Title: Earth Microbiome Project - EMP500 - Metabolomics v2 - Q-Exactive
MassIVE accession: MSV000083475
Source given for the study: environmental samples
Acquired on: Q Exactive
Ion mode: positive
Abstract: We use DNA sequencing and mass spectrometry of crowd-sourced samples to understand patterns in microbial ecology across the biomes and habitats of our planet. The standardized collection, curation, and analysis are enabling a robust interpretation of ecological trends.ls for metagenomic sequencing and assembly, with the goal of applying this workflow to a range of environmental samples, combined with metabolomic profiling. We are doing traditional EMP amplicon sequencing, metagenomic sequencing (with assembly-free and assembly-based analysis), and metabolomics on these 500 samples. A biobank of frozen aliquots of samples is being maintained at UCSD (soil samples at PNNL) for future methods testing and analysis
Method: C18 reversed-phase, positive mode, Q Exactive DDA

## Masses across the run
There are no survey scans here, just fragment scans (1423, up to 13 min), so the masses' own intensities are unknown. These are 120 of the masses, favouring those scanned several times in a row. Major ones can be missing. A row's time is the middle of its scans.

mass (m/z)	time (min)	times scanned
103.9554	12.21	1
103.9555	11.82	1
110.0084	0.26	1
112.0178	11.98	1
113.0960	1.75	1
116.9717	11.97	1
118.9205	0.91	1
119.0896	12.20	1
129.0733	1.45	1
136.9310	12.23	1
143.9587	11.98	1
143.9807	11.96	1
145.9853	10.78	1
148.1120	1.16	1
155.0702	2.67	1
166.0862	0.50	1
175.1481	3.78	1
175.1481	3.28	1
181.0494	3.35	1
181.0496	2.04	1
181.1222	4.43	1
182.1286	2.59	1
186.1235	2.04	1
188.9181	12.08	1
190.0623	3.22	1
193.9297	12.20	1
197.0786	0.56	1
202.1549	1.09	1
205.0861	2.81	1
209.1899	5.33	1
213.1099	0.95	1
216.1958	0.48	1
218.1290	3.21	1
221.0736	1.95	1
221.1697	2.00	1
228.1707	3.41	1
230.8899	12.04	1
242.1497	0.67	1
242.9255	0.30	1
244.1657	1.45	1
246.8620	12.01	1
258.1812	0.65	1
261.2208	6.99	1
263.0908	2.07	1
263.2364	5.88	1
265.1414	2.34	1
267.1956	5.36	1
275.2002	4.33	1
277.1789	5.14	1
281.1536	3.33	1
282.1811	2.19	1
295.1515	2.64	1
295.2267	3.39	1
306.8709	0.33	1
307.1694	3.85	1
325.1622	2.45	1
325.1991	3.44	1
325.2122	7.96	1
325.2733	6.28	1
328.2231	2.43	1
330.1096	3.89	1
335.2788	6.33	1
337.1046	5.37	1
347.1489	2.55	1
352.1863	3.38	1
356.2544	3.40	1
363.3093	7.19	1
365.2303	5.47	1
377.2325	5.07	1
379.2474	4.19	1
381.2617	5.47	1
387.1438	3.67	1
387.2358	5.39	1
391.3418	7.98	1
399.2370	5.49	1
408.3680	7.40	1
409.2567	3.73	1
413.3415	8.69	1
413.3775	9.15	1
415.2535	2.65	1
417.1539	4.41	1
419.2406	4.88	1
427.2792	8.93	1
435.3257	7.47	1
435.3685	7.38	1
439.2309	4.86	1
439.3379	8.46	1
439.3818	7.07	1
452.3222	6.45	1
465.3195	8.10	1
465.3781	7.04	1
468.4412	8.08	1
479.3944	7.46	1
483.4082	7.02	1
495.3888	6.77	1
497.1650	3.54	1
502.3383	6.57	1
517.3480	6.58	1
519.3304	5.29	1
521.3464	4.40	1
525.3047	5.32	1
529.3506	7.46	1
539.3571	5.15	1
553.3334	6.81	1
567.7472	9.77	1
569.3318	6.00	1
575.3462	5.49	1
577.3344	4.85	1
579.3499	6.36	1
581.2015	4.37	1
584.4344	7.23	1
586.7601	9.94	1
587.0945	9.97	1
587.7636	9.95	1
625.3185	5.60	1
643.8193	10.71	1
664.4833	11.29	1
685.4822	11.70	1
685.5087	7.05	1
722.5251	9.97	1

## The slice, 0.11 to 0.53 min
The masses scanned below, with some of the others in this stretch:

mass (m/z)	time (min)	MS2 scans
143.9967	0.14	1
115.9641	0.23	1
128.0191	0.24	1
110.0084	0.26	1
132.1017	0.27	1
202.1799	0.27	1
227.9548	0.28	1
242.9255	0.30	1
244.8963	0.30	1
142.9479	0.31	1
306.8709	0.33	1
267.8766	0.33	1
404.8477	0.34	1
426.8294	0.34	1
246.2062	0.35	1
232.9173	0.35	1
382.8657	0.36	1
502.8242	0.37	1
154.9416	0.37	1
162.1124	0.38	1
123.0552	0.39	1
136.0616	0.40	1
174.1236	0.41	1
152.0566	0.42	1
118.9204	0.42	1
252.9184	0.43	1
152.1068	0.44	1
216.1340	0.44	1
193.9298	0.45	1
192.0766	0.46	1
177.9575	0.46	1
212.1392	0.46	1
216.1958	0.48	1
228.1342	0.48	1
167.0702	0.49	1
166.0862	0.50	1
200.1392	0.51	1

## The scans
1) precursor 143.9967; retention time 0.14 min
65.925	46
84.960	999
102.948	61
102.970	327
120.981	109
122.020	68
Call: Reads as inorganic or metal-containing ion.

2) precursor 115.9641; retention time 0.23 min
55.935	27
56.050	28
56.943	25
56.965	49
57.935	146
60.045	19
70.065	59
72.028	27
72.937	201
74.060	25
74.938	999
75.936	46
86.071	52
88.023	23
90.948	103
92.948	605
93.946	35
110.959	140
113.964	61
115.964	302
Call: Reads as inorganic or metal-containing ion.

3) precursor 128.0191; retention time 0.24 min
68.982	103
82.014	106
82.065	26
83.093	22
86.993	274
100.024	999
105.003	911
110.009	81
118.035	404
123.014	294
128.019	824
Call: Probably not a sample metabolite as such: magnesium adduct ion, MgC3H6NO3+.

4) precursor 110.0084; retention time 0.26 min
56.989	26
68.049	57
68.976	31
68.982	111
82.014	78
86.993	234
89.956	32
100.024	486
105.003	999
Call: Probably not a sample metabolite as such: magnesium adduct ion, MgC3H4NO2+.

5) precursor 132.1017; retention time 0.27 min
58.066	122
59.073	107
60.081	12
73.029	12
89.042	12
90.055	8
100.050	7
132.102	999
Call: [M+H]+ of C6H13NO2; probably Beta-alanine betaine, C[N+](C)(C)CCC(=O)[O-] or a near isomer.
Assigned peaks:
- 58.066 C3H8N+ dimethyliminium
- 60.081 C3H10N+ protonated trimethylamine
- 73.029 C3H5O2+
- 90.055 C3H8NO2+
- 132.102 C6H14NO2+ (precursor)

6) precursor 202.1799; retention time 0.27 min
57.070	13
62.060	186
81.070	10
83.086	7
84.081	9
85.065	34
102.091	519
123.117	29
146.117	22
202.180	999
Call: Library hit: 4-Hydroxy-1-(2-hydroxyethyl)-2,2,6,6-tetramethylpiperidine; C11H23NO2; [M+H]+; CC1(C)CC(O)CC(C)(C)N1CCO.
Assigned peaks:
- 62.060 C2H8NO+
- 81.070 C6H9+
- 83.086 C6H11+
- 84.081 C5H10N+ tetrahydropyridinium (piperidine type)
- 85.065 C5H9O+
- 102.091 C5H12NO+
- 123.117 C9H15+
- 146.117 C7H16NO2+
- 202.180 C11H24NO2+ (precursor)

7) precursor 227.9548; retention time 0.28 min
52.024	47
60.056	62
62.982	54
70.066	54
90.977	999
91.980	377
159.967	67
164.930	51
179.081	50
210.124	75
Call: Reads as inorganic or metal-containing ion.

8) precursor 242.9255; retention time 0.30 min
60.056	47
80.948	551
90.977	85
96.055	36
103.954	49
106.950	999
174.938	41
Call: Reads as inorganic or metal-containing ion.

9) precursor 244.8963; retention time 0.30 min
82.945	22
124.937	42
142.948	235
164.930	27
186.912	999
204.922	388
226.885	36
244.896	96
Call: Reads as inorganic or metal-containing ion.

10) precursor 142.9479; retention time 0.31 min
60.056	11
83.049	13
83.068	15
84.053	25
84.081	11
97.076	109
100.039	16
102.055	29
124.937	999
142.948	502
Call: Neutral losses: H2O to 124.937.

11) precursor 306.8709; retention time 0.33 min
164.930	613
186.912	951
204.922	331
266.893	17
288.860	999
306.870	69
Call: Reads as inorganic or metal-containing ion.

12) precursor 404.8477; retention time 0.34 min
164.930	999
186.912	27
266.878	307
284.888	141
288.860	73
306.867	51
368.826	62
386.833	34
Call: Reads as inorganic or metal-containing ion.

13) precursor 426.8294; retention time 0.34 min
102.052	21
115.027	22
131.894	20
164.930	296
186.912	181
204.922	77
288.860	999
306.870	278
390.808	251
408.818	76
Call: Reads as inorganic or metal-containing ion.

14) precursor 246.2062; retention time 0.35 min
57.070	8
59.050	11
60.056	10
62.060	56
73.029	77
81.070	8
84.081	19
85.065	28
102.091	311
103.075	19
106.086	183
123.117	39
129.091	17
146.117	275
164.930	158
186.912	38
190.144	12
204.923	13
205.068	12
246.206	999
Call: Ion C13H28NO3+, likely [M+H]+ of C13H27NO3; structure open.
Structure candidates for C13H27NO3 [M+H]+, most likely first:
- CC1(C)CC(O)CC(C)(C)N1CCOCCO (in silico): 0.18
- CC1(C)CC(OCCO)CC(C)(C)N1CCO: 0.05
- CC(C)(O)CON1C(C)(C)CC(O)CC1(C)C: 0.03
- none of these: 0.74
Assigned peaks:
- 62.060 C2H8NO+
- 73.029 C3H5O2+
- 84.081 C5H10N+
- 85.065 C5H9O+
- 102.091 C5H12NO+
- 103.075 C5H11O2+
- 106.086 C4H12NO2+
- 123.117 C9H15+
- 129.091 C7H13O2+
- 146.117 C7H16NO2+
- 246.206 C13H28NO3+ (precursor)

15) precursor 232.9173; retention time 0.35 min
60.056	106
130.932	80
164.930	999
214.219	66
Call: Reads as inorganic or metal-containing ion.

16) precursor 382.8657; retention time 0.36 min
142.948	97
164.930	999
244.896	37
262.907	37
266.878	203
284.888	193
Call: Reads as inorganic or metal-containing ion.

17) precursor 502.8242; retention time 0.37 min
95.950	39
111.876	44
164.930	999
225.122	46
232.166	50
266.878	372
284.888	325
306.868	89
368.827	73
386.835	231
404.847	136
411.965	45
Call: Reads as inorganic or metal-containing ion.

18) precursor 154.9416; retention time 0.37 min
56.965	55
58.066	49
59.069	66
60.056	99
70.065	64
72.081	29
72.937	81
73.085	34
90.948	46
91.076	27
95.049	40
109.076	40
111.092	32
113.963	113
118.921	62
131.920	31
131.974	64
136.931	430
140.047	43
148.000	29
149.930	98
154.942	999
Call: Reads as inorganic or metal-containing ion.

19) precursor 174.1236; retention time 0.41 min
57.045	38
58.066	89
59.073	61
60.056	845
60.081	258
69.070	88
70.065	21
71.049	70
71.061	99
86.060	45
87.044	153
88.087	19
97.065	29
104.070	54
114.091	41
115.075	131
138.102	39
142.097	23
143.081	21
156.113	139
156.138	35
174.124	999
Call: Ion C7H16N3O2+, likely [M+H]+ of C7H15N3O2; structure open.
Assigned peaks:
- 57.045 C2H5N2+
- 58.066 C3H8N+
- 60.081 C3H10N+
- 69.070 C5H9+
- 71.049 C4H7O+
- 71.061 C3H7N2+
- 86.060 C4H8NO+
- 87.044 C4H7O2+
- 104.070 C4H10NO2+
- 114.091 C6H12NO+
- 115.075 C6H11O2+
- 138.102 C7H12N3+
- 156.113 C7H14N3O+
- 174.124 C7H16N3O2+ (precursor)

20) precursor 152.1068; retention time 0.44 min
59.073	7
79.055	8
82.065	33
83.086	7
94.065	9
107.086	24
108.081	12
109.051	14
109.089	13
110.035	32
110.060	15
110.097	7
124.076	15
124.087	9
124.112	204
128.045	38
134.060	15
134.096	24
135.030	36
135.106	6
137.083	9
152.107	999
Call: Ion formula C9H14NO+; adduct and structure open.
Assigned peaks:
- 79.055 C6H7+
- 82.065 C5H8N+
- 94.065 C6H8N+
- 107.086 C8H11+
- 108.081 C7H10N+
- 110.060 C6H8NO+
- 124.076 C7H10NO+
- 124.112 C8H14N+
- 134.096 C9H12N+
- 152.107 C9H14NO+ (precursor)

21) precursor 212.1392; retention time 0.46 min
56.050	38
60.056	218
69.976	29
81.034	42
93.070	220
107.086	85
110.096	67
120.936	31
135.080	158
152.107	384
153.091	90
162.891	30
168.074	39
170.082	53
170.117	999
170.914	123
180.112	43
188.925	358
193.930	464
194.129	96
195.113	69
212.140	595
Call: Ion formula C10H18N3O2+; adduct and structure open.
Structure candidates for C10H17N3O2 [M+H]+, most likely first:
- NC1=NCC2CCCCC2(CC(=O)O)N1: 0.05
- N=C(N)N1C2CCC1CC(CC(=O)O)C2 (in silico): 0.05
- NC(N)=NCC1(CC(=O)O)CC=CCC1 (in silico): 0.04
- none of these: 0.86
Assigned peaks:
- 81.034 C5H5O+
- 93.070 C7H9+
- 107.086 C8H11+
- 110.096 C7H12N+
- 135.080 C9H11O+
- 152.107 C9H14NO+
- 153.091 C9H13O2+
- 170.117 C9H16NO2+
- 180.112 C9H14N3O+
- 194.129 C10H16N3O+
- 195.113 C10H15N2O2+
- 212.140 C10H18N3O2+ (precursor)

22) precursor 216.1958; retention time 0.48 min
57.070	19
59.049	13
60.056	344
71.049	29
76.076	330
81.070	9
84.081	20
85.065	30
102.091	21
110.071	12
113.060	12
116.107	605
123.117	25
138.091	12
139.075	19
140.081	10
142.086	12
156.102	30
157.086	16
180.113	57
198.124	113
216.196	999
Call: Ion C12H26NO2+, likely [M+H]+ of C12H25NO2; structure open.
Structure candidates for C12H25NO2 [M+H]+, most likely first:
- 1-(2-methoxyethyl)-2,2,6,6-tetramethylpiperidin-4-ol, COCCN1C(C)(C)CC(O)CC1(C)C: 0.16
- 1-(2-hydroxypropyl)-2,2,6,6-tetramethylpiperidin-4-ol, CC(O)CN1C(C)(C)CC(O)CC1(C)C: 0.08
- 1-(3-hydroxypropyl)-2,2,6,6-tetramethylpiperidin-4-ol, CC1(C)CC(O)CC(C)(C)N1CCCO (in silico): 0.03
- none of these: 0.73
Assigned peaks:
- 71.049 C4H7O+
- 76.076 C3H10NO+
- 85.065 C5H9O+
- 116.107 C6H14NO+
- 123.117 C9H15+
- 216.196 C12H26NO2+ (precursor)

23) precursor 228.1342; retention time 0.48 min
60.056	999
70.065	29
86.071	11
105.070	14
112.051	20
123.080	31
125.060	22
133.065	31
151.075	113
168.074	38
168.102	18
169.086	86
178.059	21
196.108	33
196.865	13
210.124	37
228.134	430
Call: Best ion formula, uncertain: C10H18N3O3+.
Assigned peaks:
- 151.075 C9H11O2+
- 169.086 C9H13O3+
- 228.134 C10H18N3O3+ (precursor)

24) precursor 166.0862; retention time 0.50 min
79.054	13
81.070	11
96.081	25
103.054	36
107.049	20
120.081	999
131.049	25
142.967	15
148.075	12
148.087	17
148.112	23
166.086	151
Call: [M+H]+ of C9H11NO2: Phenylalanine, NC(Cc1ccccc1)C(=O)O. Likely class: Carboxylic acids and derivatives.
Structure candidates for C9H11NO2 [M+H]+, most likely first:
- Phenylalanine, NC(Cc1ccccc1)C(=O)O: 0.93
- none of these: 0.07
Assigned peaks:
- 120.081 C8H10N+ phenylalanine immonium
- 166.086 C9H12NO2+ (precursor)

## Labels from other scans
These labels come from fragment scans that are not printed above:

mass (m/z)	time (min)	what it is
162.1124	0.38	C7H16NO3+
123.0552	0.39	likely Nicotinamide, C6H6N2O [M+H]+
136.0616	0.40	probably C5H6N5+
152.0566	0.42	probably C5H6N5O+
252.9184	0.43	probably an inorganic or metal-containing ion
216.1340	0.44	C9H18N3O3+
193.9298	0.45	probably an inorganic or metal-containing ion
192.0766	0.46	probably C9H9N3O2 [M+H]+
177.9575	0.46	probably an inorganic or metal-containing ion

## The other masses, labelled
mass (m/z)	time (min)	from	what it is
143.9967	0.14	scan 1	probably an inorganic or metal-containing ion
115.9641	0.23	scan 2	probably an inorganic or metal-containing ion
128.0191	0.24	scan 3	probably a magnesium adduct ion
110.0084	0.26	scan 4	probably a magnesium adduct ion
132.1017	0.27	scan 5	likely Beta-alanine betaine or an isomer, C6H13NO2 [M+H]+
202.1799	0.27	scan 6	putatively 4-Hydroxy-1-(2-hydroxyethyl)-2,2,6,6-tetramethylpiperidine, C11H23NO2 [M+H]+, usually a lab contaminant
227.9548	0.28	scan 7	probably an inorganic or metal-containing ion
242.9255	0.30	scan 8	probably an inorganic or metal-containing ion
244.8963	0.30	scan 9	probably an inorganic or metal-containing ion
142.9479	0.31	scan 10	no label
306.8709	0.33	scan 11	probably an inorganic or metal-containing ion
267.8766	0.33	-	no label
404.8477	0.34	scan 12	probably an inorganic or metal-containing ion
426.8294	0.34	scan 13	probably an inorganic or metal-containing ion
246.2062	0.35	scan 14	probably C13H27NO3 [M+H]+
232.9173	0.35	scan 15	probably an inorganic or metal-containing ion
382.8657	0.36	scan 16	probably an inorganic or metal-containing ion
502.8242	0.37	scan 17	probably an inorganic or metal-containing ion
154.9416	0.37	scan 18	probably an inorganic or metal-containing ion
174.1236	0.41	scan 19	probably C7H15N3O2 [M+H]+
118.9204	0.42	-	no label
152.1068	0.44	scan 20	C9H14NO+
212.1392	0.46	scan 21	C10H18N3O2+
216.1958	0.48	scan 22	probably C12H25NO2 [M+H]+
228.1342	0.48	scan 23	tentatively C10H18N3O3+
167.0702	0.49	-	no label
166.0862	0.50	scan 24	Phenylalanine, C9H11NO2 [M+H]+
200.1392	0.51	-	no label